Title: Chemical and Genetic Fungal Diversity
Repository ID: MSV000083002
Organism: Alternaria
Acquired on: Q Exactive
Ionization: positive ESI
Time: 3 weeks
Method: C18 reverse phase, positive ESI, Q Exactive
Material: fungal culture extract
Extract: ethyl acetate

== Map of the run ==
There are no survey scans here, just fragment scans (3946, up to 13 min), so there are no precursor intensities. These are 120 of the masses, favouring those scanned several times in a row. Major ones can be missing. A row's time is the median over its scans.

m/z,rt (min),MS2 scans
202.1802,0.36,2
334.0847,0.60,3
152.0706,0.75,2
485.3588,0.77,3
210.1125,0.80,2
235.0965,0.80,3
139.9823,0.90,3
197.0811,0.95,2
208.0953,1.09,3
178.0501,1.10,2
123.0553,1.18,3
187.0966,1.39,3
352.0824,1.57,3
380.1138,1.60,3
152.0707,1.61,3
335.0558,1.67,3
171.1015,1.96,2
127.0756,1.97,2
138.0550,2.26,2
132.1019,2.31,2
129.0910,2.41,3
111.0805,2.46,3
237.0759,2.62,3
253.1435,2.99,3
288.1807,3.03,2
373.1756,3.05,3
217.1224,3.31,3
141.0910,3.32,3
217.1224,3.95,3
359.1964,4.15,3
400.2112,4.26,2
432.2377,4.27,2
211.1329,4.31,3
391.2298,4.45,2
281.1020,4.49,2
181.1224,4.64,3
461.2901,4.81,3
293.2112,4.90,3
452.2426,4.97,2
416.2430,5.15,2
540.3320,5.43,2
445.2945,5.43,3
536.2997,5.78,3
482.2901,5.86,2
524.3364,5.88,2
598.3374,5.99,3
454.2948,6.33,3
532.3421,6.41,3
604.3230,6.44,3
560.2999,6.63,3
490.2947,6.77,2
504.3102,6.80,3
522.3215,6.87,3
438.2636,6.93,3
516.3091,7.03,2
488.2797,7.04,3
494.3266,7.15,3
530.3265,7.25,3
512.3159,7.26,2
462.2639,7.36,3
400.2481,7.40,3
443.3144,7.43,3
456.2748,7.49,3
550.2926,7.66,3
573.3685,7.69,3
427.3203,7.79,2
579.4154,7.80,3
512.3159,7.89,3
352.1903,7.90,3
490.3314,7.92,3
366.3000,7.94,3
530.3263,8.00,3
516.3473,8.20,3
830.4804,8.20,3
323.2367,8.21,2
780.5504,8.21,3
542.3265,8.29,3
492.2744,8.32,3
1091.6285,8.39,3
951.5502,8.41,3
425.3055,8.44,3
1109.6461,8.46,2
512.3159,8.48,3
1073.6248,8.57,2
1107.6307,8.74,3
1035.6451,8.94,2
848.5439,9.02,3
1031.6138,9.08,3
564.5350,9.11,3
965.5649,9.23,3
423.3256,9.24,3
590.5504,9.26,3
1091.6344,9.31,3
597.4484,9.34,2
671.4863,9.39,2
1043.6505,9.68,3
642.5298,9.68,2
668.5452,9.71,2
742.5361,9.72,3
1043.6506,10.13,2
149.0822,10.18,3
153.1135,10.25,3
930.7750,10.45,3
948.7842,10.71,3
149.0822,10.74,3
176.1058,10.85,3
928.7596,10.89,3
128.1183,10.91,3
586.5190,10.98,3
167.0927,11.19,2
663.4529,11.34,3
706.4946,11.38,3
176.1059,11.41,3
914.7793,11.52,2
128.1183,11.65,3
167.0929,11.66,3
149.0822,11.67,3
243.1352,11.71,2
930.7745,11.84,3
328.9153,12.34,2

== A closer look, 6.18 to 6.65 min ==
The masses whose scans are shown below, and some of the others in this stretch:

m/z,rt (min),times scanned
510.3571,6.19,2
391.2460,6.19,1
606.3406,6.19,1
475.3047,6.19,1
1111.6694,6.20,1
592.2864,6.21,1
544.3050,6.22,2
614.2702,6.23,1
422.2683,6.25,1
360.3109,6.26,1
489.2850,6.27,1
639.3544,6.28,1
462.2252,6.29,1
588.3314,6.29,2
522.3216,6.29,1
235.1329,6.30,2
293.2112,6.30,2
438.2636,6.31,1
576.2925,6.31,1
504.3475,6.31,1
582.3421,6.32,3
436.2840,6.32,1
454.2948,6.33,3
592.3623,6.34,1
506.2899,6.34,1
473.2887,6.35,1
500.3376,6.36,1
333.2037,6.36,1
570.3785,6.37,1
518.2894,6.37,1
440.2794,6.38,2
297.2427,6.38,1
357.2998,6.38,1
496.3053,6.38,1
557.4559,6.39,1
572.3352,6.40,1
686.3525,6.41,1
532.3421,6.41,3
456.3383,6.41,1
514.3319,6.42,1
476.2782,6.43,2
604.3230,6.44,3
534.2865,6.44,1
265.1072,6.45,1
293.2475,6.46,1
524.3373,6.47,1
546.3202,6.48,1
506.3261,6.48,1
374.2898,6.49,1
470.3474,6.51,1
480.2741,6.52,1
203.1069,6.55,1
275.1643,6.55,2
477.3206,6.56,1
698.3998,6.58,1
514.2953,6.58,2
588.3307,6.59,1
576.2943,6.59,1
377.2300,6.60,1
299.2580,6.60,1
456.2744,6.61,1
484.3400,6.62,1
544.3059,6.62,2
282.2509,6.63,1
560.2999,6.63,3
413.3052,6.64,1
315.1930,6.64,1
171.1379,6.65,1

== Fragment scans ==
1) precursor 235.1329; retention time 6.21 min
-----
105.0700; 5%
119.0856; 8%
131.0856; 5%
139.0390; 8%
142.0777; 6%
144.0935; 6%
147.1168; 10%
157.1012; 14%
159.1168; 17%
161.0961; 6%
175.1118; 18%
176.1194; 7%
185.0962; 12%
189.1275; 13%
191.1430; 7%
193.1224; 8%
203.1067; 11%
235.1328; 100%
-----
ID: Ion formula C14H19O3+; adduct and structure open. (p = 1.00). Likely class: Pyrans.
Assigned peaks:
  235.1328 precursor
  203.1067 C13H15O2+
  193.1224 C12H17O2+
  191.1430 C13H19O+
  189.1275 C13H17O+
  185.0962 C13H13O+
  176.1194 C12H16O+•
  175.1118 C12H15O+
  161.0961 C11H13O+
  159.1168 C12H15+
  157.1012 C12H13+
  144.0935 C11H12+•
  142.0777 C11H10+•
  139.0390 C7H7O3+
  131.0856 C10H11+
  119.0856 C9H11+
  105.0700 C8H9+

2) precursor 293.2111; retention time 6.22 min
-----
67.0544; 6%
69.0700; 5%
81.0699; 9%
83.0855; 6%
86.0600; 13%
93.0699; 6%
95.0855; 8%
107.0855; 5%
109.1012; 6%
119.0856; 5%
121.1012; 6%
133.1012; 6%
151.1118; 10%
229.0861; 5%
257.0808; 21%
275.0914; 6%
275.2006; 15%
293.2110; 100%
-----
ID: Ion formula C18H29O3+; adduct and structure open. (p = 0.99).
Assigned peaks:
  293.2110 precursor
  275.2006 C18H27O2+
  151.1118 C10H15O+
  119.0856 C9H11+
  109.1012 C8H13+
  107.0855 C8H11+
  95.0855 C7H11+
  93.0699 C7H9+
  83.0855 C6H11+
  81.0699 C6H9+
  69.0700 C5H9+
  67.0544 C5H7+

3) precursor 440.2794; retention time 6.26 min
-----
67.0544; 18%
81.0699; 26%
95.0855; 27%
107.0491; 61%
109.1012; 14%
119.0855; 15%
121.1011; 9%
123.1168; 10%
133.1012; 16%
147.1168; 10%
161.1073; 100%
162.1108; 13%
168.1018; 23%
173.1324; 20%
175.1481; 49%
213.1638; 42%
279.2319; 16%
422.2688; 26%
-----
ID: Ion formula C27H38NO4+; adduct and structure open. (p = 0.99).
Assigned peaks:
  422.2688 C27H36NO3+
  279.2319 C18H31O2+
  213.1638 C16H21+
  175.1481 C13H19+
  173.1324 C13H17+
  168.1018 C9H14NO2+
  123.1168 C9H15+
  119.0855 C9H11+
  109.1012 C8H13+
  107.0491 C7H7O+
  95.0855 C7H11+
  81.0699 C6H9+
  67.0544 C5H7+

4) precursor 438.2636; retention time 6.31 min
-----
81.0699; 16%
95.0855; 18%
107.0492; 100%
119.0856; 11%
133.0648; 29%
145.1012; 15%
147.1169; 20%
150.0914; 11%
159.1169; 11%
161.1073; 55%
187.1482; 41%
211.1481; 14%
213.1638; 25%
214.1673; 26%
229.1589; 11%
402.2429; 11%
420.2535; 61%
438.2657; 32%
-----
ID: Ion formula C27H36NO4+; adduct and structure open. (p = 0.98).
Assigned peaks:
  438.2657 precursor
  420.2535 C27H34NO3+
  402.2429 C27H32NO2+
  229.1589 C16H21O+
  213.1638 C16H21+
  211.1481 C16H19+
  187.1482 C14H19+
  159.1169 C12H15+
  150.0914 C9H12NO+
  145.1012 C11H13+
  133.0648 C9H9O+
  119.0856 C9H11+
  107.0492 C7H7O+
  95.0855 C7H11+
  81.0699 C6H9+

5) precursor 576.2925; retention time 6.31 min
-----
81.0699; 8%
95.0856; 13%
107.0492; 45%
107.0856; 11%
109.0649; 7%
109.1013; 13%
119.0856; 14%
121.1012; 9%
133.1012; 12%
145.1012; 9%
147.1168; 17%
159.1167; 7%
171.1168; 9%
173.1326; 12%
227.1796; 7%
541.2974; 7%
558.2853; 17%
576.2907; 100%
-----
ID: By mass alone: 173.1326 C13H17+, 171.1168 C13H15+, 159.1167 C12H15+, 145.1012 C11H13+, 119.0856 C9H11+, 109.1013 C8H13+, 109.0649 C7H9O+, 107.0856 C8H11+, 107.0492 C7H7O+, 95.0856 C7H11+, 81.0699 C6H9+.

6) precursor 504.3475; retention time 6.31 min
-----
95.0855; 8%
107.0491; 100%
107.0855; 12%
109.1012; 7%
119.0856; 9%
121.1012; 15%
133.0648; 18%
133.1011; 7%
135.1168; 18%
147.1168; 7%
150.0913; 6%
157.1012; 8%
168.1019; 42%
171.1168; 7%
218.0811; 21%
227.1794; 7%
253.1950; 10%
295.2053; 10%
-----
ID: Candidate ion formulas, none certain: C33H46NO3+ 0.85. Under C33H46NO3+: assigned product ions: 295.2053 C21H27O+, 253.1950 C19H25+, 227.1794 C17H23+, 218.0811 C12H12NO3+, 171.1168 C13H15+, 168.1019 C9H14NO2+, 157.1012 C12H13+, 150.0913 C9H12NO+, 133.0648 C9H9O+, 119.0856 C9H11+, 109.1012 C8H13+, 107.0855 C8H11+, 107.0491 C7H7O+, 95.0855 C7H11+.

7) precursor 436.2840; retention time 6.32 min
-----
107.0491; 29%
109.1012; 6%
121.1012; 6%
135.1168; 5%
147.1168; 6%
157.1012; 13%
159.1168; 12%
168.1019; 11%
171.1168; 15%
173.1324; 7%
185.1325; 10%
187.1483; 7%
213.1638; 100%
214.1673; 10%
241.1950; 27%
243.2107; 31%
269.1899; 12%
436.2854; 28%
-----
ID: Candidate ion formulas, none certain: C28H38NO3+ 0.80. Under C28H38NO3+: assigned ions: 269.1899 C19H25O+, 243.2107 C18H27+, 241.1950 C18H25+, 213.1638 C16H21+, 187.1483 C14H19+, 185.1325 C14H17+, 173.1324 C13H17+, 171.1168 C13H15+, 168.1019 C9H14NO2+, 159.1168 C12H15+, 157.1012 C12H13+, 109.1012 C8H13+, 107.0491 C7H7O+.

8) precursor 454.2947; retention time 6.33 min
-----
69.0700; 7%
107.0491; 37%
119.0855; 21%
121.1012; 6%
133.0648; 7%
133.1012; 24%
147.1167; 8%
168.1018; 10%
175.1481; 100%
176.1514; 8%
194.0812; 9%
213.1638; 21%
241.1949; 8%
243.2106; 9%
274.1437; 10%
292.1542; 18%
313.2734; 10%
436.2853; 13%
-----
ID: Ion formula probably C28H40NO4+. (p = 0.76).
Assigned peaks:
  436.2853 C28H38NO3+
  292.1542 C16H22NO4+
  274.1437 C16H20NO3+
  243.2106 C18H27+
  241.1949 C18H25+
  213.1638 C16H21+
  194.0812 C10H12NO3+
  175.1481 C13H19+
  168.1018 C9H14NO2+
  133.0648 C9H9O+
  119.0855 C9H11+
  107.0491 C7H7O+
  69.0700 C5H9+

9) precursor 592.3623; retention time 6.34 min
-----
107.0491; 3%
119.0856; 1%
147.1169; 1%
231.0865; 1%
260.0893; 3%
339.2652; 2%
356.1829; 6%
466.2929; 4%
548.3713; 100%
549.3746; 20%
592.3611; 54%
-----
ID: Precursor loses CO2 to 548.3713. Candidate ion formulas, none certain: C29H55NO9P+ 0.18.

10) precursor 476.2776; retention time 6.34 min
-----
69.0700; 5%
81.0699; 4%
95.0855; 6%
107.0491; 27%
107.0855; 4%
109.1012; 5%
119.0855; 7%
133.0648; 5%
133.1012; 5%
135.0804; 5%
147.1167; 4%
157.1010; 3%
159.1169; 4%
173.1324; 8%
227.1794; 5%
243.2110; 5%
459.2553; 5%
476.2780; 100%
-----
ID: Ion formula probably C28H39NNaO4+. Another ion of the same compound would help confirm this. (p = 0.75).
Assigned peaks:
  476.2780 precursor
  243.2110 C18H27+
  227.1794 C17H23+
  173.1324 C13H17+
  159.1169 C12H15+
  157.1010 C12H13+
  135.0804 C9H11O+
  133.0648 C9H9O+
  119.0855 C9H11+
  109.1012 C8H13+
  107.0855 C8H11+
  107.0491 C7H7O+
  95.0855 C7H11+
  81.0699 C6H9+
  69.0700 C5H9+

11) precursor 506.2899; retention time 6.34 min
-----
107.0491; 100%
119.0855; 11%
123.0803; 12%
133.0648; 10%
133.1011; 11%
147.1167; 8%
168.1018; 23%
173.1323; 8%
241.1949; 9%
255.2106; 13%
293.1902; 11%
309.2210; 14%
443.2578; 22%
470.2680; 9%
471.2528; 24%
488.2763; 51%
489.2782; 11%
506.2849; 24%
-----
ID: Ion C31H40NO5+, likely [M+H]+ of C31H39NO5; structure open. (p = 0.97).
Assigned peaks:
  506.2849 precursor
  471.2528 C31H35O4+
  470.2680 C31H36NO3+
  443.2578 C30H35O3+
  309.2210 C22H29O+
  293.1902 C21H25O+
  255.2106 C19H27+
  241.1949 C18H25+
  173.1323 C13H17+
  168.1018 C9H14NO2+
  133.0648 C9H9O+
  123.0803 C8H11O+
  119.0855 C9H11+
  107.0491 C7H7O+
Chance of each structure for C31H39NO5 [M+H]+:
  Pyrrospirone A, CC1=CC2C(O)CC34CC(O)(Cc5ccc(cc5)OC5C(C2C3=O)C1C1(C)CC(C)CC(C)C51)N=C4O (32%)
  none of these (68%)

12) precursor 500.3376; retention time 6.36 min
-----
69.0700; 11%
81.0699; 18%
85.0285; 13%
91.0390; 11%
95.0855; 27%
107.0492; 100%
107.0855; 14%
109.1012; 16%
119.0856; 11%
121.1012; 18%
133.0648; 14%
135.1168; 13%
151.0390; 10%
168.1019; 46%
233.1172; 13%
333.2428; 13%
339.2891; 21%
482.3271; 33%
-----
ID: Ion formula probably C30H46NO5+. (p = 0.87).
Assigned peaks:
  482.3271 C30H44NO4+
  339.2891 C21H39O3+
  333.2428 C21H33O3+
  233.1172 C14H17O3+
  168.1019 C9H14NO2+
  151.0390 C8H7O3+
  133.0648 C9H9O+
  119.0856 C9H11+
  109.1012 C8H13+
  107.0855 C8H11+
  107.0492 C7H7O+
  95.0855 C7H11+
  91.0390 C3H7O3+
  85.0285 C4H5O2+
  81.0699 C6H9+
  69.0700 C5H9+

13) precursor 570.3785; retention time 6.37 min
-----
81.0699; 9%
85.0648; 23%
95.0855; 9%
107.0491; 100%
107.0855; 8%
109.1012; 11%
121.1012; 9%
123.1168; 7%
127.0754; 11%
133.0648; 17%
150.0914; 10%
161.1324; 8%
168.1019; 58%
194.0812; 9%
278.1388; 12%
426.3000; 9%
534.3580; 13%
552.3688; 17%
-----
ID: Ion formula C34H52NO6+; adduct and structure open. (p = 0.95).
Assigned peaks:
  552.3688 C34H50NO5+
  534.3580 C34H48NO4+
  426.3000 C27H40NO3+
  278.1388 C15H20NO4+
  194.0812 C10H12NO3+
  168.1019 C9H14NO2+
  161.1324 C12H17+
  150.0914 C9H12NO+
  133.0648 C9H9O+
  127.0754 C7H11O2+
  123.1168 C9H15+
  109.1012 C8H13+
  107.0855 C8H11+
  107.0491 C7H7O+
  95.0855 C7H11+
  85.0648 C5H9O+
  81.0699 C6H9+

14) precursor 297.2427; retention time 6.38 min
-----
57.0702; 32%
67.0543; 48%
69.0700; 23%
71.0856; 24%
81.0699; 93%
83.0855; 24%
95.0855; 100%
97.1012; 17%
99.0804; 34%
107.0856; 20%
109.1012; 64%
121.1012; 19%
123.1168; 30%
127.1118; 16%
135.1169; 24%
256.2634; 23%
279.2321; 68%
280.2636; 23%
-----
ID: Ion formula C18H33O3+; adduct and structure open. (p = 1.00).
Assigned peaks:
  279.2321 C18H31O2+
  127.1118 C8H15O+
  123.1168 C9H15+
  109.1012 C8H13+
  107.0856 C8H11+
  99.0804 C6H11O+
  97.1012 C7H13+
  95.0855 C7H11+
  83.0855 C6H11+
  81.0699 C6H9+
  71.0856 C5H11+
  69.0700 C5H9+
  67.0543 C5H7+
  57.0702 C4H9+

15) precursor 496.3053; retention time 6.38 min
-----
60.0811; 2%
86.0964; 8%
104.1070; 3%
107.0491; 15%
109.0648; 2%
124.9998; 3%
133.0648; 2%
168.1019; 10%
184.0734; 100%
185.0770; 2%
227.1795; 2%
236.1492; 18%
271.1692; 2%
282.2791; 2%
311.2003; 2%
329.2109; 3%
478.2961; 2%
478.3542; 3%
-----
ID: Formula only (level 4): ion C30H42NO5+; adduct uncertain.
Assigned peaks:
  236.1492 C10H22NO5+
  168.1019 C9H14NO2+
  107.0491 C7H7O+
  86.0964 C5H12N+

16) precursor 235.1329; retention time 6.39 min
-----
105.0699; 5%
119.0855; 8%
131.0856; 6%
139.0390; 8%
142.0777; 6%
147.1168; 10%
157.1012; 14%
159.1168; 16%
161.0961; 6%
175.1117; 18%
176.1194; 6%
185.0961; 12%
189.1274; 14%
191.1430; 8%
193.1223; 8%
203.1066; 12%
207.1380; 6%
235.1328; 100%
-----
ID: Ion formula C14H19O3+; adduct and structure open. (p = 1.00). Likely class: Pyrans.
Assigned peaks:
  235.1328 precursor
  207.1380 C13H19O2+
  203.1066 C13H15O2+
  193.1223 C12H17O2+
  191.1430 C13H19O+
  189.1274 C13H17O+
  185.0961 C13H13O+
  176.1194 C12H16O+•
  175.1117 C12H15O+
  161.0961 C11H13O+
  159.1168 C12H15+
  157.1012 C12H13+
  142.0777 C11H10+•
  139.0390 C7H7O3+
  131.0856 C10H11+
  119.0855 C9H11+
  105.0699 C8H9+

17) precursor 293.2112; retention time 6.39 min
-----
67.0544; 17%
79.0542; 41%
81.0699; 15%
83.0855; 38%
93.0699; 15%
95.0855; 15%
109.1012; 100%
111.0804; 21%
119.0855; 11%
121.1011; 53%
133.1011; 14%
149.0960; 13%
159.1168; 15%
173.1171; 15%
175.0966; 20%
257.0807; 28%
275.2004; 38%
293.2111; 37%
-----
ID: Ion formula C18H29O3+; adduct and structure open. (p = 1.00).
Assigned peaks:
  293.2111 precursor
  275.2004 C18H27O2+
  173.1171 C9H17O3+
  159.1168 C12H15+
  149.0960 C10H13O+
  119.0855 C9H11+
  111.0804 C7H11O+
  109.1012 C8H13+
  95.0855 C7H11+
  93.0699 C7H9+
  83.0855 C6H11+
  81.0699 C6H9+
  79.0542 C6H7+
  67.0544 C5H7+

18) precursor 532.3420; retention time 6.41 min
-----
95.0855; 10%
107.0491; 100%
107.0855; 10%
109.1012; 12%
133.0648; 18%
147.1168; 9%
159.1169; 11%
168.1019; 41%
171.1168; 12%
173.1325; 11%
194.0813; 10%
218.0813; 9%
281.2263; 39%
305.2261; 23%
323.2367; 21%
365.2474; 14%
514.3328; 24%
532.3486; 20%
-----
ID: Level 4: C34H46NO4+.
Assigned peaks:
  514.3328 C34H44NO3+
  365.2474 C25H33O2+
  323.2367 C23H31O+
  305.2261 C23H29+
  281.2263 C21H29+
  218.0813 C12H12NO3+
  194.0813 C10H12NO3+
  173.1325 C13H17+
  171.1168 C13H15+
  168.1019 C9H14NO2+
  159.1169 C12H15+
  133.0648 C9H9O+
  109.1012 C8H13+
  107.0855 C8H11+
  107.0491 C7H7O+
  95.0855 C7H11+

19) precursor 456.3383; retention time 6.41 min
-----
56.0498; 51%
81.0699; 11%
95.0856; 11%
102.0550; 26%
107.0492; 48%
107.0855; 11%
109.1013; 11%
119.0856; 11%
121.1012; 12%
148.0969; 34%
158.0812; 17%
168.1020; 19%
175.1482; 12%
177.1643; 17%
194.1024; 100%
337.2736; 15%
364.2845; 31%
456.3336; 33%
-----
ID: By mass alone: 158.0812 C7H12NO3+, 148.0969 C6H14NO3+, 119.0856 C9H11+, 109.1013 C8H13+, 107.0855 C8H11+, 107.0492 C7H7O+, 102.0550 C4H8NO2+, 95.0856 C7H11+, 81.0699 C6H9+, 56.0498 C3H6N+.

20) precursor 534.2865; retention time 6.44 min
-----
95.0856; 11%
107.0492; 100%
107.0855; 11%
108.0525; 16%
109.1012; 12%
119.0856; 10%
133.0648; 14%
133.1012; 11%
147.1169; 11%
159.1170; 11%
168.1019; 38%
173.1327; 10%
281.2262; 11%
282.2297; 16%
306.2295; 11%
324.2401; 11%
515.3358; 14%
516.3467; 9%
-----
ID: Ion C32H40NO6+, likely [M+H]+ of C32H39NO6; structure open. This scan alone may not settle the call. (p = 0.81).
Assigned peaks:
  281.2262 C21H29+
  173.1327 C13H17+
  168.1019 C9H14NO2+
  159.1170 C12H15+
  133.0648 C9H9O+
  119.0856 C9H11+
  109.1012 C8H13+
  107.0855 C8H11+
  107.0492 C7H7O+
  95.0856 C7H11+

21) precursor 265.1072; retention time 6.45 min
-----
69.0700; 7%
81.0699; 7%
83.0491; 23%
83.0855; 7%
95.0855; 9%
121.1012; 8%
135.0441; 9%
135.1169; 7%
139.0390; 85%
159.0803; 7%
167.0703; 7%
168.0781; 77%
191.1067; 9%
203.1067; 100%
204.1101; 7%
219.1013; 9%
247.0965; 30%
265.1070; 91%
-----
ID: Ion formula C14H17O5+; adduct and structure open. (p = 1.00).
Assigned peaks:
  265.1070 precursor
  247.0965 C14H15O4+
  219.1013 C13H15O3+
  203.1067 C13H15O2+
  191.1067 C12H15O2+
  168.0781 C9H12O3+•
  167.0703 C9H11O3+
  159.0803 C11H11O+
  139.0390 C7H7O3+
  135.0441 C8H7O2+
  95.0855 C7H11+
  83.0855 C6H11+
  83.0491 C5H7O+
  81.0699 C6H9+
  69.0700 C5H9+

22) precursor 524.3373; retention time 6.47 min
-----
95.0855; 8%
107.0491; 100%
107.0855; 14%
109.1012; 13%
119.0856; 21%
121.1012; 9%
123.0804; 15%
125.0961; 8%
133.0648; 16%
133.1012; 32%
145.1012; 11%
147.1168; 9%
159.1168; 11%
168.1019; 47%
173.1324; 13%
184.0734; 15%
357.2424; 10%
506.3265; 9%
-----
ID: Ion formula C32H46NO5+; adduct and structure open. (p = 0.95).
Assigned peaks:
  506.3265 C32H44NO4+
  357.2424 C23H33O3+
  173.1324 C13H17+
  168.1019 C9H14NO2+
  159.1168 C12H15+
  145.1012 C11H13+
  133.0648 C9H9O+
  125.0961 C8H13O+
  123.0804 C8H11O+
  119.0856 C9H11+
  109.1012 C8H13+
  107.0855 C8H11+
  107.0491 C7H7O+
  95.0855 C7H11+

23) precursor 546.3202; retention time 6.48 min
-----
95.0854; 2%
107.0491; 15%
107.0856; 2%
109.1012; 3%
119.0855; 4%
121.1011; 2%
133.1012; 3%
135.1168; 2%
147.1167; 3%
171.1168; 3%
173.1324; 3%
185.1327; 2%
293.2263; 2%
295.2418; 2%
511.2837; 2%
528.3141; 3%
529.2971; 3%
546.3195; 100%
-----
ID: Ion formula C34H44NO5+; adduct and structure open. (p = 0.99).
Assigned peaks:
  546.3195 precursor
  511.2837 C34H39O4+
  295.2418 C22H31+
  293.2263 C22H29+
  185.1327 C14H17+
  173.1324 C13H17+
  171.1168 C13H15+
  119.0855 C9H11+
  109.1012 C8H13+
  107.0856 C8H11+
  107.0491 C7H7O+
  95.0854 C7H11+

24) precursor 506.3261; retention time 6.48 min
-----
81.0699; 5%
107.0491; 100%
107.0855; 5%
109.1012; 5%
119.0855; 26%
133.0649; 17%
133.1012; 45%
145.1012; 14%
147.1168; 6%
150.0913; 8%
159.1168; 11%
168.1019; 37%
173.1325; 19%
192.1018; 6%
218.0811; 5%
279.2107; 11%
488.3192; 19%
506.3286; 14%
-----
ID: Ion formula C32H44NO4+; adduct and structure open. Another ion of the same compound would help confirm this. (p = 0.91).
Assigned peaks:
  506.3286 precursor
  279.2107 C21H27+
  218.0811 C12H12NO3+
  192.1018 C11H14NO2+
  173.1325 C13H17+
  168.1019 C9H14NO2+
  159.1168 C12H15+
  150.0913 C9H12NO+
  145.1012 C11H13+
  133.0649 C9H9O+
  119.0855 C9H11+
  109.1012 C8H13+
  107.0855 C8H11+
  107.0491 C7H7O+
  81.0699 C6H9+

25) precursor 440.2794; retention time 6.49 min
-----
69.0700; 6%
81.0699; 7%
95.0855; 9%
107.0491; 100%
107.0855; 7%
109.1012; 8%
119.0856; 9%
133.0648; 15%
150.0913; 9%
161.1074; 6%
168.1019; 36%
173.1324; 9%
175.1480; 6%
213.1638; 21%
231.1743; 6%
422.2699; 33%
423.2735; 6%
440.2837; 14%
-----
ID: Ion formula C27H38NO4+; adduct and structure open. (p = 0.99).
Assigned peaks:
  440.2837 precursor
  422.2699 C27H36NO3+
  231.1743 C16H23O+
  213.1638 C16H21+
  175.1480 C13H19+
  173.1324 C13H17+
  168.1019 C9H14NO2+
  150.0913 C9H12NO+
  133.0648 C9H9O+
  119.0856 C9H11+
  109.1012 C8H13+
  107.0855 C8H11+
  107.0491 C7H7O+
  95.0855 C7H11+
  81.0699 C6H9+
  69.0700 C5H9+

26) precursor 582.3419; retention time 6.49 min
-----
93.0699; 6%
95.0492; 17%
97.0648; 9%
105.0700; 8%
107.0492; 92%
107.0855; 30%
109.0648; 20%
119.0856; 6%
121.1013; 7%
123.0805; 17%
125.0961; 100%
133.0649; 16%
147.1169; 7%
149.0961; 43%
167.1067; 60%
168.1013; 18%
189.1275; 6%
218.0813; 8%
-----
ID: Precursor ion composition C34H48NO7+; no structure assigned.
Assigned peaks:
  218.0813 C12H12NO3+
  189.1275 C13H17O+
  168.1013 C9H14NO2+
  167.1067 C10H15O2+
  149.0961 C10H13O+
  133.0649 C9H9O+
  125.0961 C8H13O+
  123.0805 C8H11O+
  119.0856 C9H11+
  109.0648 C7H9O+
  107.0855 C8H11+
  107.0492 C7H7O+
  105.0700 C8H9+
  97.0648 C6H9O+
  95.0492 C6H7O+
  93.0699 C7H9+

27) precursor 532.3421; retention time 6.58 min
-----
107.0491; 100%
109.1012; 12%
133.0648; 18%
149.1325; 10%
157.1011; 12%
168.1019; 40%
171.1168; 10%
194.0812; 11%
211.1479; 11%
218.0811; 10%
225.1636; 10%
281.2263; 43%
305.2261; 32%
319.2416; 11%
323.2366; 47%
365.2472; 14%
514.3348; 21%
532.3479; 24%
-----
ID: Precursor ion composition C34H46NO4+; no structure assigned.
Assigned peaks:
  532.3479 precursor
  365.2472 C25H33O2+
  323.2366 C23H31O+
  319.2416 C24H31+
  305.2261 C23H29+
  281.2263 C21H29+
  225.1636 C17H21+
  218.0811 C12H12NO3+
  211.1479 C16H19+
  194.0812 C10H12NO3+
  171.1168 C13H15+
  168.1019 C9H14NO2+
  157.1011 C12H13+
  149.1325 C11H17+
  133.0648 C9H9O+
  109.1012 C8H13+
  107.0491 C7H7O+

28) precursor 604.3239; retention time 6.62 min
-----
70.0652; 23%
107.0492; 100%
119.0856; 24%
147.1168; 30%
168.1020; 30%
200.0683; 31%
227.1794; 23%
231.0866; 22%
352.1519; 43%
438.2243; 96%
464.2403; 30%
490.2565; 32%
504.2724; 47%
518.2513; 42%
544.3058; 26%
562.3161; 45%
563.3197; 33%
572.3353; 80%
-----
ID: Ion formula probably C34H47NNaO7+. Another ion of the same compound would help confirm this. (p = 0.68).
Assigned peaks:
  562.3161 C34H44NO6+
  544.3058 C34H42NO5+
  518.2513 C29H37NNaO6+
  504.2724 C29H39NNaO5+
  490.2565 C28H37NNaO5+
  464.2403 C26H35NNaO5+
  438.2243 C24H33NNaO5+
  352.1519 C19H23NNaO4+
  231.0866 C10H15O6+
  227.1794 C17H23+
  200.0683 C10H11NNaO2+
  168.1020 C9H14NO2+
  119.0856 C9H11+
  107.0492 C7H7O+
  70.0652 C4H8N+

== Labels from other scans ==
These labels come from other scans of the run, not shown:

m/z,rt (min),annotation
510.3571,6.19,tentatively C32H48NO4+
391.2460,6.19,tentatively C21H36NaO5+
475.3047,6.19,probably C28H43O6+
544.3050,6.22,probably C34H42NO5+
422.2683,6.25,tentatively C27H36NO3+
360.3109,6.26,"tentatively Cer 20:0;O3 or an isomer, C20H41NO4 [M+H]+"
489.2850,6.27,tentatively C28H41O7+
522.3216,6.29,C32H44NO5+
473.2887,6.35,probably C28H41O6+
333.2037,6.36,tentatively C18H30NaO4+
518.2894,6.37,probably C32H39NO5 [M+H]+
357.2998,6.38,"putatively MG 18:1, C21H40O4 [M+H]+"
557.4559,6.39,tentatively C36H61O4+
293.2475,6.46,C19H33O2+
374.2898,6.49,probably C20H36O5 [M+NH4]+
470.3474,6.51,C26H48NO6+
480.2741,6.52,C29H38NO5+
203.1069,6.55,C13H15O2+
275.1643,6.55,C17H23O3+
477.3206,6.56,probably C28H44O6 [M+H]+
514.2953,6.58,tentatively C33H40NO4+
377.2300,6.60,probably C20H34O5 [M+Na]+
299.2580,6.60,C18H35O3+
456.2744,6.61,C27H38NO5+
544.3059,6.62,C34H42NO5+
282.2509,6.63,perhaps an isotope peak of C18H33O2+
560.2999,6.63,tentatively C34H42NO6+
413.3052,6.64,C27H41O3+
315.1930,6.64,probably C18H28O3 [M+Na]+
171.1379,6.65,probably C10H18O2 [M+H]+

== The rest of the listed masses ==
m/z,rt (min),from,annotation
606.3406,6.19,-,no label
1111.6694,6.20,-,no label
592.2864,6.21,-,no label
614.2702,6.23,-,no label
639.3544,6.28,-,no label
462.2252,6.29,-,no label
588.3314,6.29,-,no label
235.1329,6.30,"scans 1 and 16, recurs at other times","C14H19O3+ (perhaps background, or a peak's tail)"
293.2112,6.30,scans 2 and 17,C18H29O3+
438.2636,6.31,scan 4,C27H36NO4+
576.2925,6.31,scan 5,no label
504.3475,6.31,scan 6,no label
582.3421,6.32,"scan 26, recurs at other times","C34H48NO7+ (perhaps background, or a peak's tail)"
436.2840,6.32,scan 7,no label
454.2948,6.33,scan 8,tentatively C28H40NO4+
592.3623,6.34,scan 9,no label
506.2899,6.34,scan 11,probably C31H39NO5 [M+H]+
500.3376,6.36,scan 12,tentatively C30H46NO5+
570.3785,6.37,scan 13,C34H52NO6+
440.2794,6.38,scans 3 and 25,C27H38NO4+
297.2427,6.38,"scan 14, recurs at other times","C18H33O3+ (perhaps background, or a peak's tail)"
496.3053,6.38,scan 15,C30H42NO5+
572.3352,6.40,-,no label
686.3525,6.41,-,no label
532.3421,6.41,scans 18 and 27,C34H46NO4+
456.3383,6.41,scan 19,no label
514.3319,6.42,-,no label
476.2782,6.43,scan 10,tentatively C28H39NNaO4+
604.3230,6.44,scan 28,tentatively C34H47NNaO7+
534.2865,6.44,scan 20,probably C32H39NO6 [M+H]+
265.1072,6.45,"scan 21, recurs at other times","C14H17O5+ (perhaps background, or a peak's tail)"
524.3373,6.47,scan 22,C32H46NO5+
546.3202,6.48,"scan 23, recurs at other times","C34H44NO5+ (perhaps background, or a peak's tail)"
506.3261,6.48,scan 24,probably C32H44NO4+
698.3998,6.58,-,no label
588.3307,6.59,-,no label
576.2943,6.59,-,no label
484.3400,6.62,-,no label